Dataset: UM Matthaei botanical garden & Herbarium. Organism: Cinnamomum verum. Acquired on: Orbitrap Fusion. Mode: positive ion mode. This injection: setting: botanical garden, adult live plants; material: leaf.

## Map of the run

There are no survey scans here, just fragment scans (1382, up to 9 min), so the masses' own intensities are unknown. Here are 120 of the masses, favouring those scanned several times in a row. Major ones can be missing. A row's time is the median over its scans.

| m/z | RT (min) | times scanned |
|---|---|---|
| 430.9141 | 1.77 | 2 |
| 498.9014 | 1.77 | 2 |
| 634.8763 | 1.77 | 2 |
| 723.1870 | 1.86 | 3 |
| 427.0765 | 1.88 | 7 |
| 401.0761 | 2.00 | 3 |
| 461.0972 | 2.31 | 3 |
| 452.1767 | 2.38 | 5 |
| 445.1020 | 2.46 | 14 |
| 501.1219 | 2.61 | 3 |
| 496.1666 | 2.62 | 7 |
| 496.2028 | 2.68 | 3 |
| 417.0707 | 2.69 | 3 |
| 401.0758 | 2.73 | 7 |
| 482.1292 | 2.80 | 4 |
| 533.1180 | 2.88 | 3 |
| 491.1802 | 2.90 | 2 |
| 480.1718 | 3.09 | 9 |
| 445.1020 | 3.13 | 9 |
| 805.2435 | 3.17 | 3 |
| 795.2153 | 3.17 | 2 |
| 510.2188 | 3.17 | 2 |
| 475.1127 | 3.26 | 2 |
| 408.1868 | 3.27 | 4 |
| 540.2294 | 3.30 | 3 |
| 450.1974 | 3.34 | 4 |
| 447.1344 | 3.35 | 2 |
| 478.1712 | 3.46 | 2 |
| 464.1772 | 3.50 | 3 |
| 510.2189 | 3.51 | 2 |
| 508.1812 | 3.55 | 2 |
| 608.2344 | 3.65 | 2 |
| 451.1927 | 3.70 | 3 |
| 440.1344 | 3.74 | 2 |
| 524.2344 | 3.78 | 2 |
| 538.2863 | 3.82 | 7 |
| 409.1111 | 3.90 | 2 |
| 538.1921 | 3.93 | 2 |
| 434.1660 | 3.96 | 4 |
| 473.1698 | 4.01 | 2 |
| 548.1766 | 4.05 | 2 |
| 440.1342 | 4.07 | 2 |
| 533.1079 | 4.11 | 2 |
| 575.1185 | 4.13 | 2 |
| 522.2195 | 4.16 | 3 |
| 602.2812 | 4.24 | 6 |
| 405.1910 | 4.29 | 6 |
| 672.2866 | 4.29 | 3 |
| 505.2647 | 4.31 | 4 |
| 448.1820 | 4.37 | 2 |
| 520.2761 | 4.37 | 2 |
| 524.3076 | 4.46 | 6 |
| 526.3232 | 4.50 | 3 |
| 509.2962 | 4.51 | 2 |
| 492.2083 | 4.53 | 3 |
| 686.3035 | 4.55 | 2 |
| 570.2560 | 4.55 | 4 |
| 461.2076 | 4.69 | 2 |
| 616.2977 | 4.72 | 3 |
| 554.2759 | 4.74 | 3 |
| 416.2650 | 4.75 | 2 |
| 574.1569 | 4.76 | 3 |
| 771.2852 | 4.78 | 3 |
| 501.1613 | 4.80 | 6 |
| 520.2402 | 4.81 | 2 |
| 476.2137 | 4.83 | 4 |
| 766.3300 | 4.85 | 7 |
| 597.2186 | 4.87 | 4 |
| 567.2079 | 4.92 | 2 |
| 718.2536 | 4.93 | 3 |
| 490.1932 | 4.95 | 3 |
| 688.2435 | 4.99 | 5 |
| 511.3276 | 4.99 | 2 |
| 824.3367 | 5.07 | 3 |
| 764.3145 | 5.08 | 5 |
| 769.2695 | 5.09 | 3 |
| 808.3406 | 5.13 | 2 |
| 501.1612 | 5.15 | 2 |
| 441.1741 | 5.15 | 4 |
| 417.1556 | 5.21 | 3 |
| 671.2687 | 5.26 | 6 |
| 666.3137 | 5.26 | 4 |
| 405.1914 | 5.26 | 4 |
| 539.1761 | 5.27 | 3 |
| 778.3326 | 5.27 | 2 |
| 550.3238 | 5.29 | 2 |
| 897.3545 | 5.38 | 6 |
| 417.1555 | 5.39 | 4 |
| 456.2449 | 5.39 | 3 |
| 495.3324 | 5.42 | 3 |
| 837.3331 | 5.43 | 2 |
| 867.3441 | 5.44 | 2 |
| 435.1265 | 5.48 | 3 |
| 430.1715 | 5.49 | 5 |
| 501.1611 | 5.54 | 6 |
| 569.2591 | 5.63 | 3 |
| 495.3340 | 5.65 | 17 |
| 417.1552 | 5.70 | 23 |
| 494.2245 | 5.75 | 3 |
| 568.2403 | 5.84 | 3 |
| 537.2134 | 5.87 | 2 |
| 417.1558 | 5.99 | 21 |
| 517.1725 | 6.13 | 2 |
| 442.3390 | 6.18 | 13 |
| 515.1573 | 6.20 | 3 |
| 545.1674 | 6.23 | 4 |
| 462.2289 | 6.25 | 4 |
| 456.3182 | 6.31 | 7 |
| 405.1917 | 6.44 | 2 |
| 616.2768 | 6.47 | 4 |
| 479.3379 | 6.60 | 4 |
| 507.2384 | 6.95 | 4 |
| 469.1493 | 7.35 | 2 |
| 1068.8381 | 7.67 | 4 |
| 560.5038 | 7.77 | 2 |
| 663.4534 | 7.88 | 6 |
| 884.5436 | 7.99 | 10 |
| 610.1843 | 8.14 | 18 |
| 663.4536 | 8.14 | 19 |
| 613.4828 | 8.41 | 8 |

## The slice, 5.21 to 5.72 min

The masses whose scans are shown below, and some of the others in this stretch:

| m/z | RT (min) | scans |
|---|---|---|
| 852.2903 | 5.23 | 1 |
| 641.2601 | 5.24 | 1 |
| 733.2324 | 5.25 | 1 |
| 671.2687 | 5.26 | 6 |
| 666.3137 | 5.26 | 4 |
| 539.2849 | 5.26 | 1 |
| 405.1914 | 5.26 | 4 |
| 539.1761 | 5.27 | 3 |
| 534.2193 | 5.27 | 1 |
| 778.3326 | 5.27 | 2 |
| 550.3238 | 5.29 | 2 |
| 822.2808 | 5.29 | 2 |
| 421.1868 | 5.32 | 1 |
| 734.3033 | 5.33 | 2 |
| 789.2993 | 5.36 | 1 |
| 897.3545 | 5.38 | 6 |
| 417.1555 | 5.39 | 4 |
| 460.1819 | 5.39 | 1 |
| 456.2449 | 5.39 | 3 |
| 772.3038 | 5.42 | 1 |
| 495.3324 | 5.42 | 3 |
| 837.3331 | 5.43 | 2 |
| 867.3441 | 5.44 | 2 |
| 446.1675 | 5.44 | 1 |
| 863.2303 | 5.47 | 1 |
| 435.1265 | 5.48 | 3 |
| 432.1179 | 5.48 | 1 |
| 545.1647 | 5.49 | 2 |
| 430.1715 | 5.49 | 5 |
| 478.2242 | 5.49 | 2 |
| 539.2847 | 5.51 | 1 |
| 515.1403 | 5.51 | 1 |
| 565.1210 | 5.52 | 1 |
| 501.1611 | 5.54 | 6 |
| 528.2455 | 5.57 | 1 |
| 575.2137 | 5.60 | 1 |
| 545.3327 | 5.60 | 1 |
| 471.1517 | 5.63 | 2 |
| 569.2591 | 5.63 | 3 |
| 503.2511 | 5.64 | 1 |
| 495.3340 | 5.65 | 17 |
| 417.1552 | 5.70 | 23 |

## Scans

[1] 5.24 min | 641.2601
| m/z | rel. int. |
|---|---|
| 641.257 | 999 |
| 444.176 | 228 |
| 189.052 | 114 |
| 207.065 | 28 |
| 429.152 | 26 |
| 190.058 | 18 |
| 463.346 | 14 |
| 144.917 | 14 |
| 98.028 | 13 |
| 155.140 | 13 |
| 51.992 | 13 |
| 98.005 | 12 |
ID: Ion C32H42NaO12+, likely [M+Na]+ of C32H42O12; structure open. (p = 0.95). Likely class: Dibenzylbutane lignans.
Peak assignments:
- 189.052: C9H10NaO3+
- 207.065: C11H11O4+
- 429.152: C21H26NaO8+
- 641.257: C32H42NaO12+ (precursor)
Candidates for C32H42O12 [M+Na]+, with the chance of each:
- 19% COc1cc(C(O)C(CO)Oc2c(OC)cc(CC(CO)C(CO)Cc3cc(OC)c(O)c(OC)c3)cc2OC)ccc1O (in silico)
- 81% other

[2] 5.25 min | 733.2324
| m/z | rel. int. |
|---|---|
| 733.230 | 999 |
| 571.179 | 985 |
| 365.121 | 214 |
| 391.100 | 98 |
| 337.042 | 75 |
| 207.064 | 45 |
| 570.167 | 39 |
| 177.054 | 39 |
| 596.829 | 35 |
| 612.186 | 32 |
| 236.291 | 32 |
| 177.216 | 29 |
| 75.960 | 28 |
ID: Ion C33H42NaO17+, likely [M+Na]+ of C33H42O17; structure open. (p = 0.99). Likely class: Organooxygen compounds.
Peak assignments:
- 207.064: C11H11O4+
- 337.042: C11H13O12+
- 365.121: C16H22NaO8+
- 391.100: C17H20NaO9+
- 571.179: C27H32NaO12+
- 733.230: C33H42NaO17+ (precursor)

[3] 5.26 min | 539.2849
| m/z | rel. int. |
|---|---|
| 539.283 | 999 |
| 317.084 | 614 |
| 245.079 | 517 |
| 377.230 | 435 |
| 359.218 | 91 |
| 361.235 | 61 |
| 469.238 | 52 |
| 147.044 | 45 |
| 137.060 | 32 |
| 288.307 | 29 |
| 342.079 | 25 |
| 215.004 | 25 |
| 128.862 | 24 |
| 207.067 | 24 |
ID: Best ion formula, uncertain: C26H44NaO10+. A better scan would help confirm this. (p = 0.72).
Peak assignments:
- 137.060: C8H9O2+
- 147.044: C9H7O2+
- 245.079: C12H14NaO4+
- 317.084: C11H18NaO9+
- 359.218: C20H32NaO4+
- 361.235: C20H34NaO4+
- 377.230: C20H34NaO5+
- 539.283: C26H44NaO10+ (precursor)

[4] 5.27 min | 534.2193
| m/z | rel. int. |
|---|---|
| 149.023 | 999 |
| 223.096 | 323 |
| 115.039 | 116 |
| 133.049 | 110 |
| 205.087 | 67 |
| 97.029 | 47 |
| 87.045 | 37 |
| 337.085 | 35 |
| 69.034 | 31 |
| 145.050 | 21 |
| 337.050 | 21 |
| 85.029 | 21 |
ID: Ion C23H36NO13+, likely [M+NH4]+ of C23H32O13; structure open. (p = 0.99).
Peak assignments:
- 97.029: C5H5O2+
- 115.039: C5H7O3+
- 133.049: C5H9O4+
- 149.023: C8H5O3+
- 205.087: C12H13O3+
- 223.096: C12H15O4+

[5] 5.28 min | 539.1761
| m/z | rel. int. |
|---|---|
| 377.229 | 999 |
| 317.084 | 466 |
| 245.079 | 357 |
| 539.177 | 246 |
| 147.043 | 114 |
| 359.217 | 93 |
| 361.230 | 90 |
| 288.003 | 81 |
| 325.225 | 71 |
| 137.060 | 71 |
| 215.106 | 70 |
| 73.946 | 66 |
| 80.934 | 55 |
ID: Elutes with scan 4, and the two masses fit one molecule, C23H32O13, as [M+NH4]+ there and [M+Na]+ here. So this ion is probably C23H32NaO13+.

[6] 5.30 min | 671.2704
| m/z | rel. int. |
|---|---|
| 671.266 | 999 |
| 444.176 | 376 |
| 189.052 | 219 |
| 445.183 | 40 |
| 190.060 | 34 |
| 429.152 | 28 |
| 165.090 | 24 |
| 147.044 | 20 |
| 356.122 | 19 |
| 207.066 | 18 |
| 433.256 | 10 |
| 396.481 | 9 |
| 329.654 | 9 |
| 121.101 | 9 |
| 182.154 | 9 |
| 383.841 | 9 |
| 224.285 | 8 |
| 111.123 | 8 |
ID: Ion C33H44NaO13+, likely [M+Na]+ of C33H44O13; structure open. (p = 0.92).
Peak assignments:
- 147.044: C9H7O2+
- 165.090: C10H13O2+
- 189.052: C9H10NaO3+
- 207.066: C11H11O4+
- 429.152: C21H26NaO8+
- 444.176: C22H29NaO8+•
- 445.183: C22H30NaO8+
- 671.266: C33H44NaO13+ (precursor)

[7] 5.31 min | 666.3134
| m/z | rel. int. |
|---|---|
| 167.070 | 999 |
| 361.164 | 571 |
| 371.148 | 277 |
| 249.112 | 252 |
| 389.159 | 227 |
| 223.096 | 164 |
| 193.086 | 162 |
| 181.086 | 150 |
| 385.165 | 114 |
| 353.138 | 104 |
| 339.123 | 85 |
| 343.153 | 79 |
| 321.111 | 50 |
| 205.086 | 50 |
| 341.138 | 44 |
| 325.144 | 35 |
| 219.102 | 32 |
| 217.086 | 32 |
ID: Appears at about the same time as scan 6, and the two masses fit one molecule, C33H44O13, as [M+Na]+ there and [M+NH4]+ here. The ion is then C33H48NO13+.
Peak assignments:
- 167.070: C9H11O3+
- 181.086: C10H13O3+
- 193.086: C11H13O3+
- 205.086: C12H13O3+
- 223.096: C12H15O4+
- 249.112: C14H17O4+
- 339.123: C20H19O5+
- 341.138: C20H21O5+
- 343.153: C20H23O5+
- 353.138: C21H21O5+
- 361.164: C20H25O6+
- 371.148: C21H23O6+
- 385.165: C22H25O6+
- 389.159: C21H25O7+

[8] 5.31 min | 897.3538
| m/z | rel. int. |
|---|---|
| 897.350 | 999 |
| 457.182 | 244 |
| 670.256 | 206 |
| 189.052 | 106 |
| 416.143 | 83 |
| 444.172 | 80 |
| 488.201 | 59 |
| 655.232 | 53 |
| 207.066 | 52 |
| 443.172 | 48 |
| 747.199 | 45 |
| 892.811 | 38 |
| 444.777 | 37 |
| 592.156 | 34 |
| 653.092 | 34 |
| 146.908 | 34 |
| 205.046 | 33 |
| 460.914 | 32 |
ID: Ion C44H58NaO18+, likely [M+Na]+ of C44H58O18; structure open. (p = 0.78).
Peak assignments:
- 189.052: C9H10NaO3+
- 207.066: C11H11O4+
- 592.156: C29H29NaO12+•
- 897.350: C44H58NaO18+ (precursor)
Candidates for C44H58O18 [M+Na]+, with the chance of each:
- 19% COc1cc(C(O)C(CO)Oc2c(OC)cc(CC(CO)C(CO)Cc3cc(OC)c(OC(CO)C(O)c4cc(OC)c(O)c(OC)c4)c(OC)c3)cc2OC)cc(OC)c1O (in silico)
- 81% other

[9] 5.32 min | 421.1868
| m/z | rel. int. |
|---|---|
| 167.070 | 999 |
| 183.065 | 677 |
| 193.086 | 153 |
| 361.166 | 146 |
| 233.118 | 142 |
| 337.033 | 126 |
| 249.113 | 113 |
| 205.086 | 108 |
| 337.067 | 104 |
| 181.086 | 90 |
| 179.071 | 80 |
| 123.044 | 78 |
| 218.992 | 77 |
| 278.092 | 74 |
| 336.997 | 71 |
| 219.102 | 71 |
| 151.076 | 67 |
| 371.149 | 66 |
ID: Ion C22H29O8+, likely [M+H]+ of C22H28O8; structure open. (p = 0.88).
Peak assignments:
- 123.044: C7H7O2+
- 151.076: C9H11O2+
- 167.070: C9H11O3+
- 179.071: C10H11O3+
- 181.086: C10H13O3+
- 183.065: C9H11O4+
- 193.086: C11H13O3+
- 205.086: C12H13O3+
- 219.102: C13H15O3+
- 233.118: C14H17O3+
- 249.113: C14H17O4+
- 361.166: C20H25O6+ (loss of C2H4O2)
- 371.149: C21H23O6+
Candidates for C22H28O8 [M+H]+, with the chance of each:
- 16% COc1cc(CC2COCC2Cc2cc(OC)c(O)c(OC)c2O)cc(OC)c1O (in silico)
- 84% other

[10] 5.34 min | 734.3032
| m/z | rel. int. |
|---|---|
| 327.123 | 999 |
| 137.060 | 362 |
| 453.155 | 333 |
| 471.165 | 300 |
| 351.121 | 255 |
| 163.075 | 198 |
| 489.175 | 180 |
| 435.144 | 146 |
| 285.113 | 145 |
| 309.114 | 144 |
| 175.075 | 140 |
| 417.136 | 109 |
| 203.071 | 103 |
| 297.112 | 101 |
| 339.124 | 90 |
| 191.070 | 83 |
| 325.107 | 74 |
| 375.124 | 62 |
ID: Best ion formula, uncertain: C36H48NO15+. A better scan would help confirm this. (p = 0.58).
Peak assignments:
- 137.060: C8H9O2+
- 163.075: C10H11O2+
- 175.075: C11H11O2+
- 191.070: C11H11O3+
- 203.071: C12H11O3+
- 285.113: C17H17O4+
- 297.112: C18H17O4+
- 309.114: C19H17O4+
- 325.107: C19H17O5+
- 327.123: C19H19O5+
- 339.124: C20H19O5+
- 351.121: C21H19O5+
- 375.124: C23H19O5+
- 435.144: C25H23O7+
- 453.155: C25H25O8+
- 471.165: C25H27O9+
- 489.175: C25H29O10+

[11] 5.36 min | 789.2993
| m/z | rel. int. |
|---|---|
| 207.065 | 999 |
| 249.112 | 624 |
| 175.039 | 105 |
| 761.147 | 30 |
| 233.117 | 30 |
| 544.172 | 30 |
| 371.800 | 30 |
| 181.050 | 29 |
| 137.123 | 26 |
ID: Ion C39H49O17+, likely [M+H]+ of C39H48O17; structure open. (p = 0.98). Likely class: Lignan glycosides.
Peak assignments:
- 175.039: C10H7O3+
- 207.065: C11H11O4+
- 249.112: C14H17O4+
Candidates for C39H48O17 [M+H]+, with the chance of each:
- 48% COc1cc(C=CC(=O)OCC2OC(OCC3C(CO)Cc4cc(OC)c(O)c(OC)c4C3c3cc(OC)c(O)c(OC)c3)C(O)C(O)C2O)cc(OC)c1O
- 6% COc1cc(C=CC(=O)OCC2OC(OCC3C(Cc4cc(OC)c(O)c(OC)c4)COC3c3cc(OC)c(O)c(OC)c3)C(O)C(O)C2O)cc(OC)c1O
- 6% COc1cc(C=CC(=O)OCC2OC(OCC3C(OC)Cc4cc(OC)c(O)c(OC)c4C3c3cc(OC)c(O)c(OC)c3)C(O)C(O)C2O)cc(OC)c1O
- 40% other

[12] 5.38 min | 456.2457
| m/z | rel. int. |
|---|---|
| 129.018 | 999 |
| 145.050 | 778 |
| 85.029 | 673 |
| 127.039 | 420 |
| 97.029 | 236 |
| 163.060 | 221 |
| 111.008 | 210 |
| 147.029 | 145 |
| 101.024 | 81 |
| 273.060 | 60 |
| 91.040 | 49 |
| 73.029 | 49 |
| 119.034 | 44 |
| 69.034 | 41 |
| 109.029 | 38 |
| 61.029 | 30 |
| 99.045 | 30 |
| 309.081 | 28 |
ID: Ion C19H38NO11+, likely [M+NH4]+ of C19H34O11; structure open. (p = 0.97). Likely class: Fatty Acyls.
Peak assignments:
- 69.034: C4H5O+
- 73.029: C3H5O2+
- 85.029: C4H5O2+
- 91.040: C3H7O3+
- 97.029: C5H5O2+
- 101.024: C4H5O3+
- 111.008: C5H3O3+
- 119.034: C4H7O4+
- 127.039: C6H7O3+
- 129.018: C5H5O4+
- 145.050: C6H9O4+
- 147.029: C5H7O5+
- 163.060: C6H11O5+

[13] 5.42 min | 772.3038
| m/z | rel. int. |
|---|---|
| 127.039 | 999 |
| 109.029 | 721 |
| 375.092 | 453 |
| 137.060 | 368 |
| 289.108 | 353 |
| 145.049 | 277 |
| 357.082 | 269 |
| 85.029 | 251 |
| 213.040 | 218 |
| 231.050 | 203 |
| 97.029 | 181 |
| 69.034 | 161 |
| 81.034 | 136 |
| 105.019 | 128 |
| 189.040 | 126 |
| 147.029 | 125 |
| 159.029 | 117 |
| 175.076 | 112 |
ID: Best ion formula, uncertain: C35H50NO18+. (p = 0.53).
Peak assignments:
- 69.034: C4H5O+
- 81.034: C5H5O+
- 85.029: C4H5O2+
- 97.029: C5H5O2+
- 105.019: C3H5O4+
- 109.029: C6H5O2+
- 127.039: C6H7O3+
- 137.060: C8H9O2+
- 145.049: C6H9O4+
- 147.029: C5H7O5+
- 159.029: C6H7O5+
- 175.076: C11H11O2+
- 189.040: C7H9O6+
- 213.040: C9H9O6+
- 231.050: C9H11O7+
- 289.108: C16H17O5+
- 357.082: C15H17O10+
- 375.092: C15H19O11+

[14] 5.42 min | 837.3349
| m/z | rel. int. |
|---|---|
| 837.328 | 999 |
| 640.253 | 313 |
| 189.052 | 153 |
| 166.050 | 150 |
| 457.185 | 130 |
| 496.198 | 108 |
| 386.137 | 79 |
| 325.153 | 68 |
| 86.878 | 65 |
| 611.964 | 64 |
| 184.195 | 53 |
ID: Best ion formula, uncertain: C42H51N4O14+. What was isolated is the M+2 isotope of that ion. (p = 0.51)

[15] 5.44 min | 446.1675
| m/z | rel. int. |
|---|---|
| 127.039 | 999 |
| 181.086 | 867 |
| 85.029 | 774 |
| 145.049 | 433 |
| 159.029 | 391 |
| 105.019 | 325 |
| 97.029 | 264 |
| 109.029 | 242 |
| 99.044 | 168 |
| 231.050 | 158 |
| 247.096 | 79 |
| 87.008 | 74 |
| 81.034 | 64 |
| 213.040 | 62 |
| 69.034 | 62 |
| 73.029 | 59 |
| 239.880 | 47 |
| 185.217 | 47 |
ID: Ion C19H28NO11+, likely [M+NH4]+ of C19H24O11; structure open. (p = 0.99). Likely class: Organooxygen compounds.
Peak assignments:
- 69.034: C4H5O+
- 73.029: C3H5O2+
- 81.034: C5H5O+
- 85.029: C4H5O2+
- 87.008: C3H3O3+
- 97.029: C5H5O2+
- 99.044: C5H7O2+
- 105.019: C3H5O4+
- 109.029: C6H5O2+
- 127.039: C6H7O3+
- 145.049: C6H9O4+
- 159.029: C6H7O5+
- 181.086: C10H13O3+
- 213.040: C9H9O6+
- 231.050: C9H11O7+
- 247.096: C14H15O4+
Candidates for C19H24O11 [M+NH4]+, with the chance of each:
- 11% C=CCc1cc(OC)c(O)c(OC2OC(COC(=O)CC(=O)O)C(O)C(O)C2O)c1 (in silico)
- 89% other

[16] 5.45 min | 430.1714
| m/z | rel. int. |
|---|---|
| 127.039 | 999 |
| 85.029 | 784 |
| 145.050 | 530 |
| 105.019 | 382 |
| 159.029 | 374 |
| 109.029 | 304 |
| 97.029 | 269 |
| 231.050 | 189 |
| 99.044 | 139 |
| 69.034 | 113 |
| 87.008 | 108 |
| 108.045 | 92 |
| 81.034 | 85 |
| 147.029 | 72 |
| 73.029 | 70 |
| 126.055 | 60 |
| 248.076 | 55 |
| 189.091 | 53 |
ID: [M+NH4]+ of C19H24O10; a weak lead is C=CCc1ccc(OC2OC(COC(=O)CC(=O)O)C(O)C(O)C2O)c(OC)c1 or something close to it. (p = 0.50).
Peak assignments:
- 69.034: C4H5O+
- 73.029: C3H5O2+
- 81.034: C5H5O+
- 85.029: C4H5O2+
- 87.008: C3H3O3+
- 97.029: C5H5O2+
- 99.044: C5H7O2+
- 105.019: C3H5O4+
- 109.029: C6H5O2+
- 127.039: C6H7O3+
- 145.050: C6H9O4+
- 147.029: C5H7O5+
- 159.029: C6H7O5+
- 189.091: C12H13O2+
- 231.050: C9H11O7+
- 248.076: C9H14NO7+
Candidates for C19H24O10 [M+NH4]+, with the chance of each:
- 26% C=CCc1ccc(OC2OC(COC(=O)CC(=O)O)C(O)C(O)C2O)c(OC)c1
- 74% other

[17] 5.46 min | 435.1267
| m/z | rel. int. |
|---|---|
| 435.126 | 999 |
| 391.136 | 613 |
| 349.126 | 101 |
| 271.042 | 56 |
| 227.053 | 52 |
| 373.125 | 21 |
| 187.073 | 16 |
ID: Comes out with scan 16, and together they fit one molecule, C19H24O10, as [M+NH4]+ there and [M+Na]+ here. The ion is then C19H24NaO10+.
Peak assignments:
- 227.053: C8H12NaO6+
- 271.042: C9H12NaO8+
- 349.126: C16H22NaO7+ (loss of C3H2O3)
- 391.136: C18H24NaO8+ (loss of CO2)
- 435.126: C19H24NaO10+ (precursor)
Candidates for C19H24O10 [M+Na]+, with the chance of each:
- 45% C=CCc1ccc(OC2OC(COC(=O)CC(=O)O)C(O)C(O)C2O)c(OC)c1
- 55% other

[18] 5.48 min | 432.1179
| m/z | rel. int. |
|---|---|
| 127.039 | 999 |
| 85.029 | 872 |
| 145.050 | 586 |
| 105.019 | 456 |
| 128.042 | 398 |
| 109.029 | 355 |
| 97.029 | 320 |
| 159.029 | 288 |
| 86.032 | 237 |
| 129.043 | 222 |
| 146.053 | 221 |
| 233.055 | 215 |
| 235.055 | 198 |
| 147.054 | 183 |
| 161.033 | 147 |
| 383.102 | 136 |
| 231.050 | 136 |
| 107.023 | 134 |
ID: Low-mass fragments fit 127.039 C6H7O3+, 109.029 C6H5O2+, 105.019 C3H5O4+, 97.029 C5H5O2+, 85.029 C4H5O2+.

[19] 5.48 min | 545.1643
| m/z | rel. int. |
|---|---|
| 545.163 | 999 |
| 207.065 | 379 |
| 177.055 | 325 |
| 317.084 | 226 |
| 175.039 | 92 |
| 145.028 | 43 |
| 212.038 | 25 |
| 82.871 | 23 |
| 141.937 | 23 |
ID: The ion is C27H29O12+. (p = 0.99).
Peak assignments:
- 145.028: C9H5O2+
- 175.039: C10H7O3+
- 177.055: C10H9O3+
- 207.065: C11H11O4+
- 545.163: C27H29O12+ (precursor)

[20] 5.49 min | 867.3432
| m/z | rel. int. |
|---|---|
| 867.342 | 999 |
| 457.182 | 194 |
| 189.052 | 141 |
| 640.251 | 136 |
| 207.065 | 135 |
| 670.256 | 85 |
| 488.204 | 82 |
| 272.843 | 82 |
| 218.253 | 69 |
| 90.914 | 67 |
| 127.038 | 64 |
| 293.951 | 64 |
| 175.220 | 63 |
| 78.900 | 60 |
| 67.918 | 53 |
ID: Best ion formula, uncertain: C40H60KO18+. Another ion of the same compound would help confirm this. (p = 0.58).
Peak assignments:
- 189.052: C6H14KO4+
- 207.065: C11H11O4+
- 640.251: C29H45KO13+•
- 670.256: C37H43KO9+•
- 867.342: C40H60KO18+ (precursor)

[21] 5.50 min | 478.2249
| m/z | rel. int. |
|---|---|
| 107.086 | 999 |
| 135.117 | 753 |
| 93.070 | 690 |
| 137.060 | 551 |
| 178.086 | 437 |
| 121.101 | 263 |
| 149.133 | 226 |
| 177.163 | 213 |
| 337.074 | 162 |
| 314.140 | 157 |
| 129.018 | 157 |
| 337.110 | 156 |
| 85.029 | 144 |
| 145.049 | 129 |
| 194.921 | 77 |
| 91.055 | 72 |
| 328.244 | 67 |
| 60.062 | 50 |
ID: Tentative formulas, best first: C25H36NO6S+, score 0.54. The first would be C25H35NO6S as [M+H]+. Under C25H36NO6S+: peaks explained: 337.110 C17H21O5S+, 337.074 C16H17O6S+, 314.140 C18H20NO4+, 178.086 C10H12NO2+, 177.163 C13H21+, 149.133 C11H17+, 145.049 C6H9O4+, 137.060 C8H9O2+, 135.117 C10H15+, 129.018 C5H5O4+, 121.101 C9H13+, 107.086 C8H11+, 93.070 C7H9+, 91.055 C7H7+, 85.029 C4H5O2+.

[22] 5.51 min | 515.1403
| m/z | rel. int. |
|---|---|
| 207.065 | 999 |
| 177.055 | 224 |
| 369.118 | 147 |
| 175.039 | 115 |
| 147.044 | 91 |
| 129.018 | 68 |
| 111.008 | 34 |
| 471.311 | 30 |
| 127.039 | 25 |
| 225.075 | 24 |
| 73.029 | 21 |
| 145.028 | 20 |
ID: Best ion formula, uncertain: C22H27O14+. (p = 0.83).
Peak assignments:
- 129.018: C5H5O4+
- 147.044: C9H7O2+
- 175.039: C10H7O3+
- 177.055: C10H9O3+
- 207.065: C11H11O4+
- 369.118: C17H21O9+

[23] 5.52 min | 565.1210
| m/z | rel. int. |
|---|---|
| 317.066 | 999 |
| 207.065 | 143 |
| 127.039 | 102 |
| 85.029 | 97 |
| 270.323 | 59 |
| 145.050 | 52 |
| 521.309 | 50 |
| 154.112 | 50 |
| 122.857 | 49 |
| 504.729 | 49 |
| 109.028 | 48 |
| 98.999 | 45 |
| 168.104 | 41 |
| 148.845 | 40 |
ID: [M+H]+ of C25H24O15; a weak lead is COc1c(-c2ccc(O)c(O)c2)oc2cc(OC3OC(COC(=O)CC(=O)O)C(O)C(O)C3O)cc(O)c2c1=O or something close to it. (p = 0.52). Likely class: Flavonoids.
Peak assignments:
- 85.029: C4H5O2+
- 109.028: C6H5O2+
- 127.039: C6H7O3+
- 145.050: C6H9O4+
- 207.065: C11H11O4+
- 317.066: C16H13O7+

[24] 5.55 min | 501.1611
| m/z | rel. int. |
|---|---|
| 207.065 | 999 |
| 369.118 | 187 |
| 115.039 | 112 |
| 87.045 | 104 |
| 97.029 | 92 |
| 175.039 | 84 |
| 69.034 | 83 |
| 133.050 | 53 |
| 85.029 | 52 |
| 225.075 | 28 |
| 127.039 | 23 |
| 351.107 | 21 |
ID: Best ion formula, uncertain: C22H29O13+. (p = 0.70).
Peak assignments:
- 69.034: C4H5O+
- 85.029: C4H5O2+
- 87.045: C4H7O2+
- 97.029: C5H5O2+
- 115.039: C5H7O3+
- 133.050: C5H9O4+
- 175.039: C10H7O3+
- 207.065: C11H11O4+
- 369.118: C17H21O9+

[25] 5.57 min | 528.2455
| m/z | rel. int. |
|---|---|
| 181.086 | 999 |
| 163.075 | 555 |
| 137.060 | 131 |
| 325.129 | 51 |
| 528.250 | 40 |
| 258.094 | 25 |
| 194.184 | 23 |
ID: Best ion formula, uncertain: C25H38NO11+. (p = 0.51).
Peak assignments:
- 137.060: C8H9O2+
- 163.075: C10H11O2+
- 181.086: C10H13O3+
- 325.129: C16H21O7+
- 528.250: C25H38NO11+ (precursor)

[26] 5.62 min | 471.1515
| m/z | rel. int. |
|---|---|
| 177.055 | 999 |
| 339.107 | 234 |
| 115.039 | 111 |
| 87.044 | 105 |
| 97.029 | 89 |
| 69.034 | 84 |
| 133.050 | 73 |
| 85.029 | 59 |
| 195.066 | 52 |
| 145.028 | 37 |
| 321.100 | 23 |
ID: The ion is C21H27O12+. (p = 1.00). Likely class: Cinnamic acids and derivatives.
Peak assignments:
- 69.034: C4H5O+
- 85.029: C4H5O2+
- 87.044: C4H7O2+
- 97.029: C5H5O2+
- 115.039: C5H7O3+
- 133.050: C5H9O4+
- 177.055: C10H9O3+
- 195.066: C10H11O4+
- 339.107: C16H19O8+

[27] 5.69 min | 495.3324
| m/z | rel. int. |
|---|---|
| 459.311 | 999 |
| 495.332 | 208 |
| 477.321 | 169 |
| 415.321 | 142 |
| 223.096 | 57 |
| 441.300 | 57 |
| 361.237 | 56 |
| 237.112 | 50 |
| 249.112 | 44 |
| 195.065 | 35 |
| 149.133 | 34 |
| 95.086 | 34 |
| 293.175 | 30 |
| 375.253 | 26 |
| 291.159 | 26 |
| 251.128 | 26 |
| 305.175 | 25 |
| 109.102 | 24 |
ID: Best ion formula, uncertain: C28H47O7+. (p = 0.68).
Peak assignments:
- 223.096: C12H15O4+
- 237.112: C13H17O4+
- 249.112: C14H17O4+
- 361.237: C22H33O4+
- 415.321: C27H43O3+ (loss of CH4O4)
- 441.300: C28H41O4+ (loss of 3 H2O)
- 459.311: C28H43O5+ (loss of 2 H2O)
- 477.321: C28H45O6+ (loss of H2O)
- 495.332: C28H47O7+ (precursor)

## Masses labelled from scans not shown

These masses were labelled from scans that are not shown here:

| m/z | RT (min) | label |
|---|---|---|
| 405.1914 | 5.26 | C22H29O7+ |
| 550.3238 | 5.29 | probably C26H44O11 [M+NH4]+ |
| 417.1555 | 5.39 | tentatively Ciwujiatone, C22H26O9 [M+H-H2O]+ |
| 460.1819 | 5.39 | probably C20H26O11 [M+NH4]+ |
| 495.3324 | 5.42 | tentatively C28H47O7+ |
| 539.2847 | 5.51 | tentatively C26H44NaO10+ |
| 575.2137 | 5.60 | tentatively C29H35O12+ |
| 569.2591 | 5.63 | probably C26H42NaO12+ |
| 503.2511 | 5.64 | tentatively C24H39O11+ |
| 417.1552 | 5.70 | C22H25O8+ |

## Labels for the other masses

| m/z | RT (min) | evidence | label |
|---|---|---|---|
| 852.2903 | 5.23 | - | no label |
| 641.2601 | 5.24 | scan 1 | probably C32H42O12 [M+Na]+ |
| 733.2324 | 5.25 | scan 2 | probably C33H42O17 [M+Na]+ |
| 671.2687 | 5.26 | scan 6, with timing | probably [M+Na]+ of the molecule that gives 666.3137 (C33H44O13) |
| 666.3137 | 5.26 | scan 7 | probably C33H44O13 [M+NH4]+ |
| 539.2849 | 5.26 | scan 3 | tentatively C26H44NaO10+ |
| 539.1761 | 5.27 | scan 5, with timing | probably [M+Na]+ of the molecule that gives 534.2193 (C23H32O13) |
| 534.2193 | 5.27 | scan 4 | probably C23H32O13 [M+NH4]+ |
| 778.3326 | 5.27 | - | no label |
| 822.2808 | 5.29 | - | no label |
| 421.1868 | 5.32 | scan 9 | probably C22H28O8 [M+H]+ |
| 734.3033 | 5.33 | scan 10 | tentatively C36H48NO15+ |
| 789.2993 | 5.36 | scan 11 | probably C39H48O17 [M+H]+ |
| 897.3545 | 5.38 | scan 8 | probably C44H58O18 [M+Na]+ |
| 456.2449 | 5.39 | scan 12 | probably C19H34O11 [M+NH4]+ |
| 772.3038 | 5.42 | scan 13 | tentatively C35H50NO18+ |
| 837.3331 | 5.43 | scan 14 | perhaps an isotope peak of C42H51N4O14+ |
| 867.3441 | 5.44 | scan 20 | tentatively C40H60KO18+ |
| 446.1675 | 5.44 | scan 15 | probably C19H24O11 [M+NH4]+ |
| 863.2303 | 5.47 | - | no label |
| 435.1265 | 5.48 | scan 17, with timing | probably [M+Na]+ of the molecule that gives 430.1715 (C19H24O10) |
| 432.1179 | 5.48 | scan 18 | no label |
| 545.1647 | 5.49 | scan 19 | C27H29O12+ |
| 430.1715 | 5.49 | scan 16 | tentatively C=CCc1ccc(OC2OC(COC(=O)CC(=O)O)C(O)C(O)C2O)c(OC)c1 or an isomer, C19H24O10 [M+NH4]+ |
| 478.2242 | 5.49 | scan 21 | no label |
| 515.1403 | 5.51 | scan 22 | tentatively C22H27O14+ |
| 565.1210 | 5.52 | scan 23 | tentatively COc1c(-c2ccc(O)c(O)c2)oc2cc(OC3OC(COC(=O)CC(=O)O)C(O)C(O)C3O)cc(O)c2c1=O or an isomer, C25H24O15 [M+H]+ |
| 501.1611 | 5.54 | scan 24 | tentatively C22H29O13+ |
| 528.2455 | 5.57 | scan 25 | tentatively C25H38NO11+ |
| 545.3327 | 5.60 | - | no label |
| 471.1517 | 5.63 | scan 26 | C21H27O12+ |
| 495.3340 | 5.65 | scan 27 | tentatively C28H47O7+ |

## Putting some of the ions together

- At 5.26 min, 2 masses probably come from one molecule, C33H44O13: 666.3137 [M+NH4]+ and 671.2687 [M+Na]+.
- At 5.27 min, 2 masses probably come from one molecule, C23H32O13: 534.2193 [M+NH4]+ and 539.1761 [M+Na]+.
- At 5.49 min, 2 masses probably come from one molecule, tentatively C=CCc1ccc(OC2OC(COC(=O)CC(=O)O)C(O)C(O)C2O)c(OC)c1 or an isomer (C19H24O10): 430.1715 [M+NH4]+ and 435.1265 [M+Na]+.